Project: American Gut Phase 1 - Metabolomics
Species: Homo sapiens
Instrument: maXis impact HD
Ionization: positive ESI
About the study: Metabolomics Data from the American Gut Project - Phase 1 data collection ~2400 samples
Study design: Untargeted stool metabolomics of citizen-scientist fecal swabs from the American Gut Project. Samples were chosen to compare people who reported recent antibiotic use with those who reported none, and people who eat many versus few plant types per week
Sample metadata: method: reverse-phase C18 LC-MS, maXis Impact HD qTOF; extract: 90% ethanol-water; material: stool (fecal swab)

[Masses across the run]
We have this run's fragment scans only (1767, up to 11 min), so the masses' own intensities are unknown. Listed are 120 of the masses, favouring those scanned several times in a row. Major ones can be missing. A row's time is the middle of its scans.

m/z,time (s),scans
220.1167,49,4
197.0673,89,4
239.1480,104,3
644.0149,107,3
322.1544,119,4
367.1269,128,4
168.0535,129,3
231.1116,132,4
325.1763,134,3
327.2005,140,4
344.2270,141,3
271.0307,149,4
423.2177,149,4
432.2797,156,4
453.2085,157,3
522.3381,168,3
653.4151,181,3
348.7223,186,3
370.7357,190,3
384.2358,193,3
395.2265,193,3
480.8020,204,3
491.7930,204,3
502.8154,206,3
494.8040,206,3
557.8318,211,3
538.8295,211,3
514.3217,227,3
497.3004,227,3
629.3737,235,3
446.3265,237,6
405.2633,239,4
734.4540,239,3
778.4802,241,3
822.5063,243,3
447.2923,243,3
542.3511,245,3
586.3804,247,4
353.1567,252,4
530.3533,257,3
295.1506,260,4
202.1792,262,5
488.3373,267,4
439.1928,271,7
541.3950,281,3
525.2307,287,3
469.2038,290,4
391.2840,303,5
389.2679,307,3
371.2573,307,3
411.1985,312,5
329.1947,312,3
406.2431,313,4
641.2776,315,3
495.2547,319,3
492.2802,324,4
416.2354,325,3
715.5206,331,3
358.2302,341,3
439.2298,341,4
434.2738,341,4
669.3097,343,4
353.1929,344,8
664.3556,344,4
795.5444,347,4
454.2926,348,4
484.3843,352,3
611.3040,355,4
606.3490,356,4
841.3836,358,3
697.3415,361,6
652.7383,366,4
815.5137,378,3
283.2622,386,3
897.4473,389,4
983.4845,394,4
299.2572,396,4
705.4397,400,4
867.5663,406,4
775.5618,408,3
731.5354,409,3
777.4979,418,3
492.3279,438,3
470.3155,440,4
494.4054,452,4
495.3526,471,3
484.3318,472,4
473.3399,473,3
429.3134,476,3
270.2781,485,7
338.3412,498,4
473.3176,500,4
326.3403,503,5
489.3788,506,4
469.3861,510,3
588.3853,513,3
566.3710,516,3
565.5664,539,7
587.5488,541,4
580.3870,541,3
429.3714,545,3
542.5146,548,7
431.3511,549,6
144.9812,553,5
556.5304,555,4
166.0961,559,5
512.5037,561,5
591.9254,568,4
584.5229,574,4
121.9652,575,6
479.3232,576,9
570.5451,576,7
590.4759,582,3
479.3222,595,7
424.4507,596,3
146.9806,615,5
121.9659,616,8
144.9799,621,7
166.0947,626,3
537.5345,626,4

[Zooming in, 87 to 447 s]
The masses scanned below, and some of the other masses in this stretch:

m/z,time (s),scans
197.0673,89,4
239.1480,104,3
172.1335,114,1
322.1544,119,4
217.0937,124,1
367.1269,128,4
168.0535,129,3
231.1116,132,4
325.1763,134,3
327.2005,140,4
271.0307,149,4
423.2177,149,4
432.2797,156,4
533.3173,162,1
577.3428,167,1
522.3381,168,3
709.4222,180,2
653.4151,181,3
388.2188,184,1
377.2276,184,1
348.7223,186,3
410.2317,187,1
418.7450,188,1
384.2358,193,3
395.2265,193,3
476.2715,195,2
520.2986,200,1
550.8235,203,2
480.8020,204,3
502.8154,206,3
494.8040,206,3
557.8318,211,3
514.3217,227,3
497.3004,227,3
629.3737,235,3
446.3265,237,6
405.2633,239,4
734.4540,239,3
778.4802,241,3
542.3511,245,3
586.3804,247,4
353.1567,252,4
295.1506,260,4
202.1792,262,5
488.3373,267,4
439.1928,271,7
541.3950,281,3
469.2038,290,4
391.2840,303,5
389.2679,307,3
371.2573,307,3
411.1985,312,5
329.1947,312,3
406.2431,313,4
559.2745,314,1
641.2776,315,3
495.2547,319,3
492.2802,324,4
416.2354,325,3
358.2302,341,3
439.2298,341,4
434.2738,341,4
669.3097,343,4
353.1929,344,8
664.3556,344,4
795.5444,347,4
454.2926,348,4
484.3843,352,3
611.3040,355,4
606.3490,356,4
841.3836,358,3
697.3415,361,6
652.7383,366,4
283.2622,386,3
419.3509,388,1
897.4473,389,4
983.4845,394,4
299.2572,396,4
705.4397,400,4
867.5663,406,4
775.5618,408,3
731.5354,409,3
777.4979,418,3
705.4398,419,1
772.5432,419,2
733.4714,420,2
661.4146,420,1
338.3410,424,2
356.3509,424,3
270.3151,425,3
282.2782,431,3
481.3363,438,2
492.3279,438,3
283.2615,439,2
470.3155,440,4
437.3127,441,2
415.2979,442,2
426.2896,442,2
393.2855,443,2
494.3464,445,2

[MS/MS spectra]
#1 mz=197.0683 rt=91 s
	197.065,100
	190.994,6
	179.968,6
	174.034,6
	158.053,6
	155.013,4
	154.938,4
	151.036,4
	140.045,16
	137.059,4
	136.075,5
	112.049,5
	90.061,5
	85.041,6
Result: Ion formula C7H9N4O3+; adduct and structure open. A better scan would help confirm this.

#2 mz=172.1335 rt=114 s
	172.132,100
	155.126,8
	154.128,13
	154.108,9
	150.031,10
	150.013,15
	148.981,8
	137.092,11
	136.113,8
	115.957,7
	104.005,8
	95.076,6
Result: Ion formula probably C9H18NO2+.

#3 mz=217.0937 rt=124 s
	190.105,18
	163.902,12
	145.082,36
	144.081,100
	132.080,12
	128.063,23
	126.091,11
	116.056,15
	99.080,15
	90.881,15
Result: By mass alone: 144.081 C10H10N+, 132.080 C9H10N+.

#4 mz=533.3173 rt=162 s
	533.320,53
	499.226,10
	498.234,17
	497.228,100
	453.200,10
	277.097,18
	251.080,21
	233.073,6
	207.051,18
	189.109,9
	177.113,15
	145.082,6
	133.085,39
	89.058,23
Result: Ion formula probably C23H49O13+. A better scan would help confirm this. Much of the strong signal is not assigned to this ion.

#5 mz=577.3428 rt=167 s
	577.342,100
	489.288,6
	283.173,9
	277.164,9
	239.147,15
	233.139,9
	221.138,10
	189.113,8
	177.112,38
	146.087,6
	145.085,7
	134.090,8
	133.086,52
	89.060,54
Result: Ion C25H53O14+, likely [M+H]+ of C25H52O14; structure open. (p = 0.77).
Fragment ions:
  89.060 C4H9O2+
  133.086 C6H13O3+
  145.085 C7H13O3+
  221.138 C10H21O5+
  277.164 C13H25O6+
  283.173 C12H27O7+
  489.288 C21H45O12+ (C4H8O2 lost)
  577.342 C25H53O14+ (precursor)

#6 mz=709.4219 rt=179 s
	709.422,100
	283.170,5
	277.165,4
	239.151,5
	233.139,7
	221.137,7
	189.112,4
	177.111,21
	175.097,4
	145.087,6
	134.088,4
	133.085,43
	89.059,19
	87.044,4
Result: Ion C31H65O17+, likely [M+H]+ of C31H64O17; structure open. (p = 0.81).
Fragment ions:
  87.044 C4H7O2+
  89.059 C4H9O2+
  133.085 C6H13O3+
  189.112 C9H17O4+
  221.137 C10H21O5+
  233.139 C11H21O5+
  277.165 C13H25O6+
  283.170 C19H23O2+
  709.422 C31H65O17+ (precursor)

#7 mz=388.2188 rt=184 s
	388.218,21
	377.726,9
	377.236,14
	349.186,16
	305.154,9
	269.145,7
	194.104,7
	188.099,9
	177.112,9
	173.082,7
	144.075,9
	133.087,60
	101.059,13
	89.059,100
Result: By mass alone: 133.087 C6H13O3+, 89.059 C4H9O2+.

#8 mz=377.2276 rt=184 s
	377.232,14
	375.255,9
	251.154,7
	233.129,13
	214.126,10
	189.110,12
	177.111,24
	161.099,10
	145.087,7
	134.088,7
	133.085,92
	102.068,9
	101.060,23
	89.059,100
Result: By mass alone: 89.059 C4H9O2+. Ranked ion formulas (unconfirmed): C17H33N2O7+, score 0.16.

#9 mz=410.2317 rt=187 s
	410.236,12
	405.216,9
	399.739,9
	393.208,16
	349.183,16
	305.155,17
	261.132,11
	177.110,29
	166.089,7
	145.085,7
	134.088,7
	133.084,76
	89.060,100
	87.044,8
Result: By mass alone: 89.060 C4H9O2+, 87.044 C4H7O2+. Ranked ion formulas (unconfirmed): C17H36N3O6S+, score 0.43.

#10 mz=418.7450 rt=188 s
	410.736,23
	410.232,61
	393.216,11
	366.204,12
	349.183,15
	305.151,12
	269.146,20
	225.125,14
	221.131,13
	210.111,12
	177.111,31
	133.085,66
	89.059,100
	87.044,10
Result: By mass alone: 89.059 C4H9O2+, 87.044 C4H7O2+.

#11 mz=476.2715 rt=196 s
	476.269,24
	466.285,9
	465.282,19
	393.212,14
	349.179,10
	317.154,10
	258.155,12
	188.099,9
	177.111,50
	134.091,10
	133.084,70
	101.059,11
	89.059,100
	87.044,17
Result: By mass alone: 89.059 C4H9O2+, 87.044 C4H7O2+.

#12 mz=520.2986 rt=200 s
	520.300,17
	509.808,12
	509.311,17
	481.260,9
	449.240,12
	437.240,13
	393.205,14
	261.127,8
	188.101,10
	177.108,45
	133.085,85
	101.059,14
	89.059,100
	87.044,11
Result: By mass alone: 89.059 C4H9O2+, 87.044 C4H7O2+.

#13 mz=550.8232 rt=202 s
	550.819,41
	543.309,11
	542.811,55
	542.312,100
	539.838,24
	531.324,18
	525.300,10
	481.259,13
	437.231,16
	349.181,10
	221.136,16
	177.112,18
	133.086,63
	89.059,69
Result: By mass alone: 133.086 C6H13O3+, 89.059 C4H9O2+.

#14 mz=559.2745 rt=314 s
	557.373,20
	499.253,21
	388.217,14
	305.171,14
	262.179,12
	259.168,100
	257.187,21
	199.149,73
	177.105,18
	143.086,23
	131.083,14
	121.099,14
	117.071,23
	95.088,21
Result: Ion formula probably C27H43O12+. (p = 0.84).
Fragment ions:
  117.071 C9H9+
  143.086 C11H11+
  199.149 C15H19+
  259.168 C17H23O2+
  499.253 C25H39O10+ (C2H4O2 lost)

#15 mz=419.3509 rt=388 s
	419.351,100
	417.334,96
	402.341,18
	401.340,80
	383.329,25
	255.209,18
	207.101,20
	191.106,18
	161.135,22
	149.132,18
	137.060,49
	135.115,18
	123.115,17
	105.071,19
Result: Ion formula C27H47O3+; adduct and structure open.

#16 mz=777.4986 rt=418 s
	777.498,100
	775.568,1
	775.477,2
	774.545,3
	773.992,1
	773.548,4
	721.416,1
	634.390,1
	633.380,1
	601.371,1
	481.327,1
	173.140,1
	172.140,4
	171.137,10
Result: Ion formula probably C38H74NaO14+.

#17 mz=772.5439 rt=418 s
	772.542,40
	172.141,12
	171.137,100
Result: Likely CCCCCCCC(=O)OCCOCCOCCOCCOCCOCCOCCOCCOCCOCCOCCOC(=O)CCCCCCC (C38H74O14, [M+NH4]+). (p = 0.72).
Ranked candidates for C38H74O14 [M+NH4]+:
  CCCCCCCC(=O)OCCOCCOCCOCCOCCOCCOCCOCCOCCOCCOCCOC(=O)CCCCCCC, p=72%
  CCCCCCCC(=O)OCCOCCOCCOCCOCCOCCOCCOCCOCCOCCOCCOC(=O)C(CC)CCCC, p=6%
  CCCCC(CC)C(=O)OCCOCCOCCOCCOCCOCCOCCOCCOCCOCCOCCOC(=O)C(CC)CCCC, p=4%
  not listed, p=18%
Fragment ions:
  171.137 C10H19O2+
  772.542 C38H78NO14+ (precursor)

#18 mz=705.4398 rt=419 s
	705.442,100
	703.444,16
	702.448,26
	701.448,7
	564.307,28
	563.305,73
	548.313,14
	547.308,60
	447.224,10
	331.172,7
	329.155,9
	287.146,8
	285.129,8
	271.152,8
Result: Ion C34H66NaO13+, likely [M+Na]+ of C34H66O13; structure open. (p = 0.79).
Fragment ions:
  271.152 C12H24NaO5+
  285.129 C12H22NaO6+
  287.146 C12H24NaO6+
  329.155 C14H26NaO7+
  547.308 C25H48NaO11+
  563.305 C25H48NaO12+
  705.442 C34H66NaO13+ (precursor)

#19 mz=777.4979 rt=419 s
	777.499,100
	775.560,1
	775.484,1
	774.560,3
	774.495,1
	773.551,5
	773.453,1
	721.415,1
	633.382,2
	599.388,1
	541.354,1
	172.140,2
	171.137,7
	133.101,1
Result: Elutes with scan 17, and the two masses fit one molecule, C38H74O14, as [M+NH4]+ there and [M+Na]+ here. So this ion is probably C38H74NaO14+.

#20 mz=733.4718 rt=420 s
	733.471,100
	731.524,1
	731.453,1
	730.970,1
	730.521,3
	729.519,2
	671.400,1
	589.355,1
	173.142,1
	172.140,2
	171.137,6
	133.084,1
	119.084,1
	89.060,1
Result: Ion C36H70NaO13+, likely [M+Na]+ of C36H70O13; structure open.

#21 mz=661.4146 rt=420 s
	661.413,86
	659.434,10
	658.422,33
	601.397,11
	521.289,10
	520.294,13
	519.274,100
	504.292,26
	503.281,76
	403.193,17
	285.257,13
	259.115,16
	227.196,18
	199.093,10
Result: Ion C32H62NaO12+, likely [M+Na]+ of C32H62O12; structure open. A better scan would help confirm this. (p = 0.75).
Fragment ions:
  199.093 C8H16NaO4+
  259.115 C10H20NaO6+
  285.257 C21H33+
  403.193 C17H32NaO9+
  503.281 C23H44NaO10+
  519.274 C23H44NaO11+
  601.397 C32H57O10+
  661.413 C32H62NaO12+ (precursor)

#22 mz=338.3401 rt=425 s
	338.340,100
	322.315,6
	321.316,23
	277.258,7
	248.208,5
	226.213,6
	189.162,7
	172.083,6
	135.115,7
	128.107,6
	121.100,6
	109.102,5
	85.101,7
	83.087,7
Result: Ion formula C22H44NO+; adduct and structure open. A better scan would help confirm this.

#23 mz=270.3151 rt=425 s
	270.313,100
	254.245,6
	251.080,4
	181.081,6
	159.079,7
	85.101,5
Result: Ion formula C18H40N+; adduct and structure open.

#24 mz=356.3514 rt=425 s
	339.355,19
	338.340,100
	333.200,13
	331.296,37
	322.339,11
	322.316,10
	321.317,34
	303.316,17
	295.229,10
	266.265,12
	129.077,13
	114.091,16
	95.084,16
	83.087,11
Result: Ion formula C22H46NO2+; adduct and structure open.

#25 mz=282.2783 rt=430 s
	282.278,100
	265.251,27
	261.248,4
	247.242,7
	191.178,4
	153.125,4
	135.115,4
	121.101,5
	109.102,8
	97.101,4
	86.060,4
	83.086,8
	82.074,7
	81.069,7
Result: Probably FA 18:1 amide, C18H35NO, as [M+H]+. (p = 0.90).
Fragment ions:
  81.069 C6H9+
  83.086 C6H11+
  86.060 C4H8NO+
  97.101 C7H13+
  121.101 C9H13+
  247.242 C18H31+ (H2O + NH3 lost)
  265.251 C18H33O+ (NH3 lost)
  282.278 C18H36NO+ (precursor)

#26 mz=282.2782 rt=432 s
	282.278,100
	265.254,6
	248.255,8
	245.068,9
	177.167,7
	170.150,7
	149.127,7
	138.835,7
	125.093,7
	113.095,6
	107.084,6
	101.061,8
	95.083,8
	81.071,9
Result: Ion formula probably C18H36NO+.

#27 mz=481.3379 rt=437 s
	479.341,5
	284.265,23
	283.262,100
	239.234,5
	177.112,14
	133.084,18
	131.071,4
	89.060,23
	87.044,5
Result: By mass alone: 89.060 C4H9O2+, 87.044 C4H7O2+.

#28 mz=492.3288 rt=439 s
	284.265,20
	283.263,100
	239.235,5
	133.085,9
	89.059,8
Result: Ion formula probably C28H46NO6+. A better scan would help confirm this. (p = 0.70).
Fragment ions:
  239.235 C16H31O+
  283.263 C18H35O2+

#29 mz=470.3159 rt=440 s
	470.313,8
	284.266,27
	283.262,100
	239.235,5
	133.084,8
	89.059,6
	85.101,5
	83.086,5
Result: By mass alone: 89.059 C4H9O2+, 85.101 C6H13+, 83.086 C6H11+.

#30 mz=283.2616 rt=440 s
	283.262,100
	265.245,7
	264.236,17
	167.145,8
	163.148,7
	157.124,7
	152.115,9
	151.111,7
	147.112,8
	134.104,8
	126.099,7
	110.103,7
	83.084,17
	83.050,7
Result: Ion formula C18H35O2+; adduct and structure open. A better scan would help confirm this.

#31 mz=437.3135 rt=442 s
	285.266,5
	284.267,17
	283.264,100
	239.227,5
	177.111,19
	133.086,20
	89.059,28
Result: Ion formula probably C28H41N2O2+. A better scan would help confirm this. (p = 0.79).
Fragment ions:
  283.264 C18H35O2+

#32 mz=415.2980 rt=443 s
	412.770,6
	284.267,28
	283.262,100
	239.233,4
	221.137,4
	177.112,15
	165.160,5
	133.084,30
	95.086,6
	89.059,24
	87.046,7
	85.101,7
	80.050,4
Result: By mass alone: 95.086 C7H11+, 89.059 C4H9O2+, 85.101 C6H13+.

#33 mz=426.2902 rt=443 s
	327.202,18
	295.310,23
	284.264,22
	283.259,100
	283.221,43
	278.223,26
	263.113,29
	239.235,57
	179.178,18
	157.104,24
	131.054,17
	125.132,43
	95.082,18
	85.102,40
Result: By mass alone: 125.132 C9H17+, 85.102 C6H13+.

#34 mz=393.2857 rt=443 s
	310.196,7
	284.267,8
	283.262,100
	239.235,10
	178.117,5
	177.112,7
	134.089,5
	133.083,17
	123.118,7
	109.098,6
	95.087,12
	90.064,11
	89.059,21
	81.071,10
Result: Ion formula probably C20H41O7+. A better scan would help confirm this. (p = 0.81).
Fragment ions:
  81.071 C6H9+
  89.059 C4H9O2+
  239.235 C16H31O+
  283.262 C18H35O2+

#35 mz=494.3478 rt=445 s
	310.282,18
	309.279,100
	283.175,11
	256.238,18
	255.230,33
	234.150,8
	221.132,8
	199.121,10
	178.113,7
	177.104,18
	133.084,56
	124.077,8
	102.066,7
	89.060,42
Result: Ion formula probably C28H48NO6+. (p = 0.60).
Fragment ions:
  221.132 C17H17+
  234.150 C14H20NO2+
  255.230 C16H31O2+
  309.279 C20H37O2+

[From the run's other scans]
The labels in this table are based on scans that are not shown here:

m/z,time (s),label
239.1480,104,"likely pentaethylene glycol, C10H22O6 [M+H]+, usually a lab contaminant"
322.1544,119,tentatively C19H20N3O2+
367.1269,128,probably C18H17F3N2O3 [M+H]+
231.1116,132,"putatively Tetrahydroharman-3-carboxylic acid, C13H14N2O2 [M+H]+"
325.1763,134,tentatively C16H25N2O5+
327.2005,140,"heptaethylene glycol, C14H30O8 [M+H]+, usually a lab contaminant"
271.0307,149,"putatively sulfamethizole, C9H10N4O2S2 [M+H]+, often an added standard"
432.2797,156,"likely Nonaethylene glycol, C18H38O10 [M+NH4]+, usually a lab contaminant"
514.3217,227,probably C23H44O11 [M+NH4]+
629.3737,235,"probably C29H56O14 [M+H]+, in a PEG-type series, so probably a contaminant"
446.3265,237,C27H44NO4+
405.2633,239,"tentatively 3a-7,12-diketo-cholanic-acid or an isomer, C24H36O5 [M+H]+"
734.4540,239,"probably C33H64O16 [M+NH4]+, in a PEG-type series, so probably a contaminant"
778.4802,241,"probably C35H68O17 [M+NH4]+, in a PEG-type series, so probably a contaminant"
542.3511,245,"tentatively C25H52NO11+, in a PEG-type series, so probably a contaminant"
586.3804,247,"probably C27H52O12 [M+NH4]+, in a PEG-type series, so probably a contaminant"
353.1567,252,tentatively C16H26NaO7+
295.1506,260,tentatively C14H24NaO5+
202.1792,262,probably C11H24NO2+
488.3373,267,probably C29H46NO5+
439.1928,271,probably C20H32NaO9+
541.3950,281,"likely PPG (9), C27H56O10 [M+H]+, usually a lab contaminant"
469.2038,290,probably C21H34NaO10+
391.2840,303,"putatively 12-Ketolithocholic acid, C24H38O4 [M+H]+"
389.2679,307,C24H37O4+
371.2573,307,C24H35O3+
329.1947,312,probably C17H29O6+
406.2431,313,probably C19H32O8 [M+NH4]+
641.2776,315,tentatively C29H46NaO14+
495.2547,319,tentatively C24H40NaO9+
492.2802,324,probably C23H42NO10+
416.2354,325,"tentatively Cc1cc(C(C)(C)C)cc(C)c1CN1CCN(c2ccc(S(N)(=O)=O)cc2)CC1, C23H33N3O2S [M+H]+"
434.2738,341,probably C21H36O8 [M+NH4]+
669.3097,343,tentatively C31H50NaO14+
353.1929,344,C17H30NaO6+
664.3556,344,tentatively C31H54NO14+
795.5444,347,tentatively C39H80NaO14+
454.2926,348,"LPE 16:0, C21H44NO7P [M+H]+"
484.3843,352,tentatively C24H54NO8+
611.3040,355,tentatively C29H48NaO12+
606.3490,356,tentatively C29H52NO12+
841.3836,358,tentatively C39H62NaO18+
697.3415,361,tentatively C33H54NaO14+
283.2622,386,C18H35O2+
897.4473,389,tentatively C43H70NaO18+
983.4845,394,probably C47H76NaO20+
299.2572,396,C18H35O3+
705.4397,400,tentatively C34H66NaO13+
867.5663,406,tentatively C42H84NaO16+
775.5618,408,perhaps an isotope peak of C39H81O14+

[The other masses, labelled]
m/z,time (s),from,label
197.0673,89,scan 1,probably C7H9N4O3+
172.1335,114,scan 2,tentatively C9H18NO2+
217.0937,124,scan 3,unassigned
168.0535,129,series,"likely an ethoxylated polymer, in a series 44.026 Da apart in neutral mass"
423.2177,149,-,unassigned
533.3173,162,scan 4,tentatively C23H49O13+ (the spectrum may be mixed)
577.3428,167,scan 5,probably C25H52O14 [M+H]+
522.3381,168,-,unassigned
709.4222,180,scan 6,probably C31H64O17 [M+H]+
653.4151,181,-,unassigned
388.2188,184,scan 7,unassigned
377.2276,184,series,"likely an ethoxylated polymer, in a series 44.026 Da apart in neutral mass"
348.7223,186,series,"likely an ethoxylated polymer, in a series 44.026 Da apart in neutral mass"
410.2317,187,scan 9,unassigned
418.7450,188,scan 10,unassigned
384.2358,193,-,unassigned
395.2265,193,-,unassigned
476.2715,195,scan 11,unassigned
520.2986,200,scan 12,unassigned
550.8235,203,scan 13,unassigned
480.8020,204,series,"likely an ethoxylated polymer, in a series 44.026 Da apart in neutral mass"
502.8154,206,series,"likely an ethoxylated polymer, in a series 44.026 Da apart in neutral mass"
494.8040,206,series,"likely an ethoxylated polymer, in a series 44.026 Da apart in neutral mass"
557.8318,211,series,"likely an ethoxylated polymer, in a series 44.026 Da apart in neutral mass"
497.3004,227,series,"likely an ethoxylated polymer, in a series 44.026 Da apart in neutral mass"
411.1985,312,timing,probably [M+Na]+ of the molecule that gives 406.2431 (C19H32O8)
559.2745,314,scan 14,tentatively C27H43O12+
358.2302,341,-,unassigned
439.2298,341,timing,probably [M+Na]+ of the molecule that gives 434.2738 (C21H36O8)
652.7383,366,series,"likely an ethoxylated polymer, in a series 44.026 Da apart in neutral mass"
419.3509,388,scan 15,probably C27H47O3+
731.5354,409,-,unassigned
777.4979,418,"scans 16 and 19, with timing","probably [M+Na]+ of the molecule that gives 772.5432 (C38H74O14), usually a lab contaminant"
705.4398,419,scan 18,probably C34H66O13 [M+Na]+
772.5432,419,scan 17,"likely CCCCCCCC(=O)OCCOCCOCCOCCOCCOCCOCCOCCOCCOCCOCCOC(=O)CCCCCCC, C38H74O14 [M+NH4]+, usually a lab contaminant"
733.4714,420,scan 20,probably C36H70O13 [M+Na]+
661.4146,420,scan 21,probably C32H62O12 [M+Na]+
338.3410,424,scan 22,probably C22H44NO+
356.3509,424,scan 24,probably C22H46NO2+
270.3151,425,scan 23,probably C18H40N+
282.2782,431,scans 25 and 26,"likely FA 18:1 amide, C18H35NO [M+H]+, usually a lab contaminant"
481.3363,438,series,"likely an ethoxylated polymer, in a series 44.026 Da apart in neutral mass"
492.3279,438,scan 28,"tentatively C28H46NO6+, in a PEG-type series, so probably a contaminant"
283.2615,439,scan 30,probably C18H35O2+
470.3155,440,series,"likely an ethoxylated polymer, in a series 44.026 Da apart in neutral mass"
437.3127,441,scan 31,tentatively C28H41N2O2+
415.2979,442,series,"likely an ethoxylated polymer, in a series 44.026 Da apart in neutral mass"
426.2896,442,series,"likely an ethoxylated polymer, in a series 44.026 Da apart in neutral mass"
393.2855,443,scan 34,"tentatively C20H41O7+, in a PEG-type series, so probably a contaminant"
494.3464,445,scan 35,tentatively C28H48NO6+

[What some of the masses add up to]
- At 313 s, 2 masses probably come from one molecule, C19H32O8: 406.2431 [M+NH4]+ and 411.1985 [M+Na]+.
- At 341 s, 2 masses probably come from one molecule, C21H36O8: 434.2738 [M+NH4]+ and 439.2298 [M+Na]+.
- At 419 s, 2 masses probably come from one molecule, likely CCCCCCCC(=O)OCCOCCOCCOCCOCCOCCOCCOCCOCCOCCOCCOC(=O)CCCCCCC (C38H74O14), usually a lab contaminant: 772.5432 [M+NH4]+ and 777.4979 [M+Na]+.